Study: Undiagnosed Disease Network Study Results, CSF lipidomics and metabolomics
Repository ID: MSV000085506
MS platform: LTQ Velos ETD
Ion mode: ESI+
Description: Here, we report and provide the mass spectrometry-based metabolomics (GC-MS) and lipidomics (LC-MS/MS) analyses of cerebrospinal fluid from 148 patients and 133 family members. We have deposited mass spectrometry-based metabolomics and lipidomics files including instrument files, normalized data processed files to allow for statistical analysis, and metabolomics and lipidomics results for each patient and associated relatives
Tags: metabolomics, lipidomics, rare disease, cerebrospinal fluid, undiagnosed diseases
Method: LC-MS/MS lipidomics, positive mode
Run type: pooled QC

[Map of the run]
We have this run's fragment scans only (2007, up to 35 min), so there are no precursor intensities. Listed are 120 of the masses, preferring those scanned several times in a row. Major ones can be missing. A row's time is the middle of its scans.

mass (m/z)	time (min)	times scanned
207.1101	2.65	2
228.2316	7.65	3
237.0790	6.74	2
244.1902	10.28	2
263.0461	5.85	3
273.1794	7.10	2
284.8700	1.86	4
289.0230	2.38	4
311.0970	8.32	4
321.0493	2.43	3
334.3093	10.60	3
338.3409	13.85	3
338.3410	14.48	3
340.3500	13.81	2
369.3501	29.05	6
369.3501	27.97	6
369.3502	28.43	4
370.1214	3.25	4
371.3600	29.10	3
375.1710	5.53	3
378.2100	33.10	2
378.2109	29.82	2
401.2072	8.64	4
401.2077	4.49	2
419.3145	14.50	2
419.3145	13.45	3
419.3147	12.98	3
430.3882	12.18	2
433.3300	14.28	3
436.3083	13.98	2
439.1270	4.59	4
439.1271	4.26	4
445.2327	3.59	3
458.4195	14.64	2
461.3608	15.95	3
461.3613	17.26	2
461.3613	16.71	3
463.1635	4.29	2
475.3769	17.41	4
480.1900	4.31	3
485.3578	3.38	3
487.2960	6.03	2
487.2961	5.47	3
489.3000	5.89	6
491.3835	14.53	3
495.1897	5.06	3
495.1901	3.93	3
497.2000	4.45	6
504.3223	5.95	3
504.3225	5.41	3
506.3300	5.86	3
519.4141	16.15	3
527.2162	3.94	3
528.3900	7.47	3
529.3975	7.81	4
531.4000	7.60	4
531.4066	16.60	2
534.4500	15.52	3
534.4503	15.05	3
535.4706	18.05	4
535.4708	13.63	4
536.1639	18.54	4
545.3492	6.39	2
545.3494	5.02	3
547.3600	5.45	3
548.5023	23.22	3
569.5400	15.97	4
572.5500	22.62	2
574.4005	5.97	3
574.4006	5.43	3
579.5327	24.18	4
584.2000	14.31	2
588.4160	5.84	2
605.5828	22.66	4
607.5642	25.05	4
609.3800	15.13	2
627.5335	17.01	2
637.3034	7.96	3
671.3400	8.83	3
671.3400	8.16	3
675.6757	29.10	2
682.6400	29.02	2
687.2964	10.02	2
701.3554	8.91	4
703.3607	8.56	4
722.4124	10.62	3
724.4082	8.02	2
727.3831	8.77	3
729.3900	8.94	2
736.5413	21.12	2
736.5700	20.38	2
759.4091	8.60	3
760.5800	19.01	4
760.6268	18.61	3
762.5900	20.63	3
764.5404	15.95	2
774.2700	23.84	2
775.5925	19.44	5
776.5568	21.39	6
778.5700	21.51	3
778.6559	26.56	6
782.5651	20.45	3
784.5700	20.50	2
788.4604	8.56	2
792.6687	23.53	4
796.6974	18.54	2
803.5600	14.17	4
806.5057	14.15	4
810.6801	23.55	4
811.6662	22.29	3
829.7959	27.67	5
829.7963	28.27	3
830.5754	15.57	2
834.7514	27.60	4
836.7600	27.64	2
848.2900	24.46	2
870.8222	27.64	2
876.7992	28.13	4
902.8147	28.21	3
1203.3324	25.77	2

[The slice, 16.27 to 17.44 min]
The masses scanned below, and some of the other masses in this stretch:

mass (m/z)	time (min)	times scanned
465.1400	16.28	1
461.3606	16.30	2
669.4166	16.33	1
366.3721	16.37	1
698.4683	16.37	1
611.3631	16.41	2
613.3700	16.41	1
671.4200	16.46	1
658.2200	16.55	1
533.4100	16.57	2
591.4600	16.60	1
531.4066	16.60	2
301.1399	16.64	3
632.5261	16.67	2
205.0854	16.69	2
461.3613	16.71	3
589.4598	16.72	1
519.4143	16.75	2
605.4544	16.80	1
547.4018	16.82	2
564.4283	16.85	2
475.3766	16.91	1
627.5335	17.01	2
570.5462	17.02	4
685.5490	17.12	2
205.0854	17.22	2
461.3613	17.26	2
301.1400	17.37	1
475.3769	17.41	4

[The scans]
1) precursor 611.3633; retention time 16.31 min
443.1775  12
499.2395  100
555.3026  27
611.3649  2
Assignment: Ion formula probably C40H52O3P+. Class: Benzene and substituted derivatives.
Possible structures for C40H51O3P [M+H]+ (probability):
CC(C)(C)c1ccc(OP(Oc2ccc(-c3ccccc3)cc2)Oc2ccc(C(C)(C)C)cc2C(C)(C)C)c(C(C)(C)C)c1 (in silico) 10%
other 90%
Peaks:
443.1775 C28H28O3P+
499.2395 C32H36O3P+
555.3026 C36H44O3P+ (C4H8 lost)
611.3649 C40H52O3P+ precursor

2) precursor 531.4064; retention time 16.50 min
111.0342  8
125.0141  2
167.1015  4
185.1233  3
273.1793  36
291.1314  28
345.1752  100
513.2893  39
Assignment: Ion formula probably C30H59O5S+. A better scan would help confirm this. Some main peaks are unassigned, so the spectrum may be mixed.

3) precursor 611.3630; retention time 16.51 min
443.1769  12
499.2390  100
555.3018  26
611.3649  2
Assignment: Ion formula probably C40H52O3P+.
Possible structures for C40H51O3P [M+H]+ (probability):
CC(C)(C)c1ccc(OP(Oc2ccc(-c3ccccc3)cc2)Oc2ccc(C(C)(C)C)cc2C(C)(C)C)c(C(C)(C)C)c1 (in silico) 10%
other 90%
Peaks:
443.1769 C28H28O3P+
499.2390 C32H36O3P+
555.3018 C36H44O3P+ (C4H8 lost)
611.3649 C40H52O3P+ precursor

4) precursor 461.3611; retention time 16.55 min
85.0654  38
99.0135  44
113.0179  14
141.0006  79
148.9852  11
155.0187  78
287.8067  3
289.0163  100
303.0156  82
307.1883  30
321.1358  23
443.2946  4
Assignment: Composition C29H49O4+; not identified further. A better scan would help confirm this. Some main peaks are unassigned, so the spectrum may be mixed.

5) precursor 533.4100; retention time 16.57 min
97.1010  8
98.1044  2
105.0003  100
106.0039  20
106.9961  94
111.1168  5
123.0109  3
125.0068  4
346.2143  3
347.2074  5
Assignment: Small ions: 111.1168 C8H15+, 97.1010 C7H13+.

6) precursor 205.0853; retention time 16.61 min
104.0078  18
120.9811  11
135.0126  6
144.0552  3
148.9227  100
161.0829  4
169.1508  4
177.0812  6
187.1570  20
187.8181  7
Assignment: Ion formula probably C12H13O3+. A better scan would help confirm this. Some main peaks are unassigned, so the spectrum may be mixed.

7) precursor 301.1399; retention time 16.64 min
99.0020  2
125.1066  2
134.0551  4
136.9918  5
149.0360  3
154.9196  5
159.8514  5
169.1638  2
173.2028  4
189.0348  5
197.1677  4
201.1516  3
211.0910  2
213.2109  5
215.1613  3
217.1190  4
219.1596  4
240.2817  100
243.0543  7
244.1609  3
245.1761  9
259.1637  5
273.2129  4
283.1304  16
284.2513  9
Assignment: Composition C16H22NaO4+; not identified further. Another ion of the same compound would help confirm this.

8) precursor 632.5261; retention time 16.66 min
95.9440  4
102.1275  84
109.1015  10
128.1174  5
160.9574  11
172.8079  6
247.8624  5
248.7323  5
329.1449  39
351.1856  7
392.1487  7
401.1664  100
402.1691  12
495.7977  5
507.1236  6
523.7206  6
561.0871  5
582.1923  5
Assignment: Small ions: 109.1015 C8H13+, 102.1275 C6H16N+.

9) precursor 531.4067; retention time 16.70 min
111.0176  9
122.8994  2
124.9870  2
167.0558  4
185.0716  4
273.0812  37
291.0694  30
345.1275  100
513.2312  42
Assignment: Ion formula probably C30H59O5S+. A better scan would help confirm this. Some main peaks are unassigned, so the spectrum may be mixed.

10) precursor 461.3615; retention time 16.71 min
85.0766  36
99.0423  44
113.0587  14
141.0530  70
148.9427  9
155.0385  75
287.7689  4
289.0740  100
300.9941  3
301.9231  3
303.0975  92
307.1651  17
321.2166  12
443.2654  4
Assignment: Composition C29H49O4+; not identified further. A better scan would help confirm this. Some main peaks are unassigned, so the spectrum may be mixed.

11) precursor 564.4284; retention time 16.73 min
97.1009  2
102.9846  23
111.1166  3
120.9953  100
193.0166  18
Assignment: C30H62NO6S+; most likely C30H58O6S as [M+NH4]+. No structure assigned.
Possible structures for C30H58O6S [M+NH4]+ (probability):
Propanoic acid, 3,3'-sulfonylbis-, didodecyl ester, CCCCCCCCCCCCOC(=O)CCS(=O)(=O)CCC(=O)OCCCCCCCCCCCC 46%
other 54%
Peaks:
102.9846 C3H3O2S+
120.9953 C3H5O3S+
193.0166 C6H9O5S+

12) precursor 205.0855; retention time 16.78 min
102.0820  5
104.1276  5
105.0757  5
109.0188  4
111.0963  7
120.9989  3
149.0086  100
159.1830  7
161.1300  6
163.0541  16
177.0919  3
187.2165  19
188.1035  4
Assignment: Ion formula probably C12H13O3+. A better scan would help confirm this. Some main peaks are unassigned, so the spectrum may be mixed.

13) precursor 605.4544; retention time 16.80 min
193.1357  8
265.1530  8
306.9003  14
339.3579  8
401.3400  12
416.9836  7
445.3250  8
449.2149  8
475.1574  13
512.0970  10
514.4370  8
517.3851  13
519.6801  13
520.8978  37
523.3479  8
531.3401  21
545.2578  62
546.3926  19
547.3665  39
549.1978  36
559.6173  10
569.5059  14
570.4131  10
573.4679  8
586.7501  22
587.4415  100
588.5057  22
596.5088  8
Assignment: Ion formula probably C40H61O4+. A better scan would help confirm this. Some main peaks are unassigned, so the spectrum may be mixed.

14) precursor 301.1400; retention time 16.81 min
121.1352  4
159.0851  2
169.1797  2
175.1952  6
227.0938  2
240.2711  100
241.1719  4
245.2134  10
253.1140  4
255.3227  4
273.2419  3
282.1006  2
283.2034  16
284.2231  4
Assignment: Composition C16H22NaO4+; not identified further. Another ion of the same compound would help confirm this.

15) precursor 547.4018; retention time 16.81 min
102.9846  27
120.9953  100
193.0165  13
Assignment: Comes out with scan 11, and together they fit one molecule, C30H58O6S, as [M+NH4]+ there and [M+H]+ here. So this ion is probably C30H59O6S+.
Peaks:
102.9846 C3H3O2S+
120.9953 C3H5O3S+
193.0165 C6H9O5S+

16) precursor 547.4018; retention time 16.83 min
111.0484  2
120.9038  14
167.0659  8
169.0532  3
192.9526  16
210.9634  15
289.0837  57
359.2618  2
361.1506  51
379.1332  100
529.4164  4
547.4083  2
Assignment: Elutes with scan 11, and together they fit one molecule, C30H58O6S, as [M+NH4]+ there and [M+H]+ here. So this ion is probably C30H59O6S+.

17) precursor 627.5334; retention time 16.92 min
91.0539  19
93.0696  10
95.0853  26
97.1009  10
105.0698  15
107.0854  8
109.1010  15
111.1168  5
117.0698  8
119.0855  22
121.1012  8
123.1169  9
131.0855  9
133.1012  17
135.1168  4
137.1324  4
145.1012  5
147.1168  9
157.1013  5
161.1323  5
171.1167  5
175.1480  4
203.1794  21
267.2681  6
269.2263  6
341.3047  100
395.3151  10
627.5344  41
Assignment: Ion formula probably C41H71O4+.
Peaks:
91.0539 C7H7+
93.0696 C7H9+
95.0853 C7H11+
97.1009 C7H13+
105.0698 C8H9+
107.0854 C8H11+
109.1010 C8H13+
111.1168 C8H15+
117.0698 C9H9+
119.0855 C9H11+
121.1012 C9H13+
123.1169 C9H15+
131.0855 C10H11+
133.1012 C10H13+
135.1168 C10H15+
137.1324 C10H17+
145.1012 C11H13+
147.1168 C11H15+
157.1013 C12H13+
161.1323 C12H17+
171.1167 C13H15+
203.1794 C15H23+
267.2681 C18H35O+
269.2263 C20H29+
341.3047 C21H41O3+
395.3151 C24H43O4+
627.5344 C41H71O4+ precursor

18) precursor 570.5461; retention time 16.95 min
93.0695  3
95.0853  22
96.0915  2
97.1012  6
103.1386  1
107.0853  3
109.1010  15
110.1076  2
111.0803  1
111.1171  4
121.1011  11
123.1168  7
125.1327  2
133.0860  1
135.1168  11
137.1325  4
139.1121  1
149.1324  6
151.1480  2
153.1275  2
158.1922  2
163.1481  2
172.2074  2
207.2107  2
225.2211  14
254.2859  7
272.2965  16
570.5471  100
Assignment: Small ions: 163.1481 C12H19+, 153.1275 C10H17O+, 151.1480 C11H19+, 149.1324 C11H17+, 139.1121 C9H15O+, 137.1325 C10H17+, 135.1168 C10H15+, 125.1327 C9H17+, 123.1168 C9H15+, 121.1011 C9H13+, 111.1171 C8H15+, 109.1010 C8H13+, 107.0853 C8H11+, 97.1012 C7H13+, 95.0853 C7H11+, 93.0695 C7H9+.

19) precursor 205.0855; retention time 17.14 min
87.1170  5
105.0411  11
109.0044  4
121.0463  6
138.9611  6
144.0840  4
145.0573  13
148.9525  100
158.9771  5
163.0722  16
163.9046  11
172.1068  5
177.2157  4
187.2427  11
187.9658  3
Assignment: Ion formula probably C12H13O3+. A better scan would help confirm this. Some main peaks are unassigned, so the spectrum may be mixed.

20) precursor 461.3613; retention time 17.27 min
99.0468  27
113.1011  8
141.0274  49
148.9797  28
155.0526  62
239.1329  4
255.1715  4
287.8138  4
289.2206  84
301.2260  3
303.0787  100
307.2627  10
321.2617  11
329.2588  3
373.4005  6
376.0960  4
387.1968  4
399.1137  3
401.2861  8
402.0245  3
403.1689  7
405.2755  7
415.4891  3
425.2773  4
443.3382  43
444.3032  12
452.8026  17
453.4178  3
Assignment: Composition C29H49O4+; not identified further. A better scan would help confirm this. Some main peaks are unassigned, so the spectrum may be mixed.

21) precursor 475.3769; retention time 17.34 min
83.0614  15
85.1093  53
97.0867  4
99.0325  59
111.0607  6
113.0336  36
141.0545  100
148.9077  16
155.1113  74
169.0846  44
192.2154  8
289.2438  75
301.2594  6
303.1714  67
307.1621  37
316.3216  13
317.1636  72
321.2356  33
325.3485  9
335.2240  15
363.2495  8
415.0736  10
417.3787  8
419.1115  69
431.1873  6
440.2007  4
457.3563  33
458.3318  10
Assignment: Ion formula probably C30H51O4+. A better scan would help confirm this. Some main peaks are unassigned, so the spectrum may be mixed.

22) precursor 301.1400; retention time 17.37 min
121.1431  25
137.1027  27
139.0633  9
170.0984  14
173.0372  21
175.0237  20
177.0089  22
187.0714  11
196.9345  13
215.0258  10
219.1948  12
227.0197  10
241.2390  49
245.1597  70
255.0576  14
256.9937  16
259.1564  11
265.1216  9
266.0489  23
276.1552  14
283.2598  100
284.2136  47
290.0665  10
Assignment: Composition C16H22NaO4+; not identified further. Another ion of the same compound would help confirm this.

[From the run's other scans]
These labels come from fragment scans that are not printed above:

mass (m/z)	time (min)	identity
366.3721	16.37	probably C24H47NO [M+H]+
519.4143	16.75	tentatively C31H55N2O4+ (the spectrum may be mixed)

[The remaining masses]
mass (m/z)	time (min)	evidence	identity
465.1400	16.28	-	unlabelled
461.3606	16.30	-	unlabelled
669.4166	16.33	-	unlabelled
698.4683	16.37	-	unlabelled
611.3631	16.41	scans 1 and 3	tentatively C40H52O3P+
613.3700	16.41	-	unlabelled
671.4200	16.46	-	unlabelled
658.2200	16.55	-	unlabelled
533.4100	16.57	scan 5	unlabelled
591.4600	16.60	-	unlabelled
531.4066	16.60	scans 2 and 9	tentatively C30H59O5S+ (the spectrum may be mixed)
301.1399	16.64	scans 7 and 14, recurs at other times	probably C16H22NaO4+ (perhaps background, or a peak's tail)
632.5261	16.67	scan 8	unlabelled
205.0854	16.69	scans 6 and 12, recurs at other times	tentatively C12H13O3+ (the spectrum may be mixed) (perhaps background, or a peak's tail)
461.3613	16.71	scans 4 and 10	probably C29H49O4+ (the spectrum may be mixed)
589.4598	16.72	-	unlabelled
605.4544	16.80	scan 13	tentatively C40H61O4+ (the spectrum may be mixed)
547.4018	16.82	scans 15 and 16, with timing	probably [M+H]+ of the molecule that gives 564.4283 (C30H58O6S)
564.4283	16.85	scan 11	probably C30H58O6S [M+NH4]+
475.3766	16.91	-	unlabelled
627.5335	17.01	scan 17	tentatively C41H71O4+
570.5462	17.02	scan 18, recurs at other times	unlabelled (perhaps background, or a peak's tail)
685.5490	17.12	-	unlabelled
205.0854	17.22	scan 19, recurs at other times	tentatively C12H13O3+ (the spectrum may be mixed) (perhaps background, or a peak's tail)
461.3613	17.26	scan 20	probably C29H49O4+ (the spectrum may be mixed)
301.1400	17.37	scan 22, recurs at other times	probably C16H22NaO4+ (perhaps background, or a peak's tail)
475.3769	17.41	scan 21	tentatively C30H51O4+ (the spectrum may be mixed)

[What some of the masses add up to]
- At 16.85 min, 2 masses probably come from one molecule, C30H58O6S: 564.4283 [M+NH4]+ and 547.4018 [M+H]+.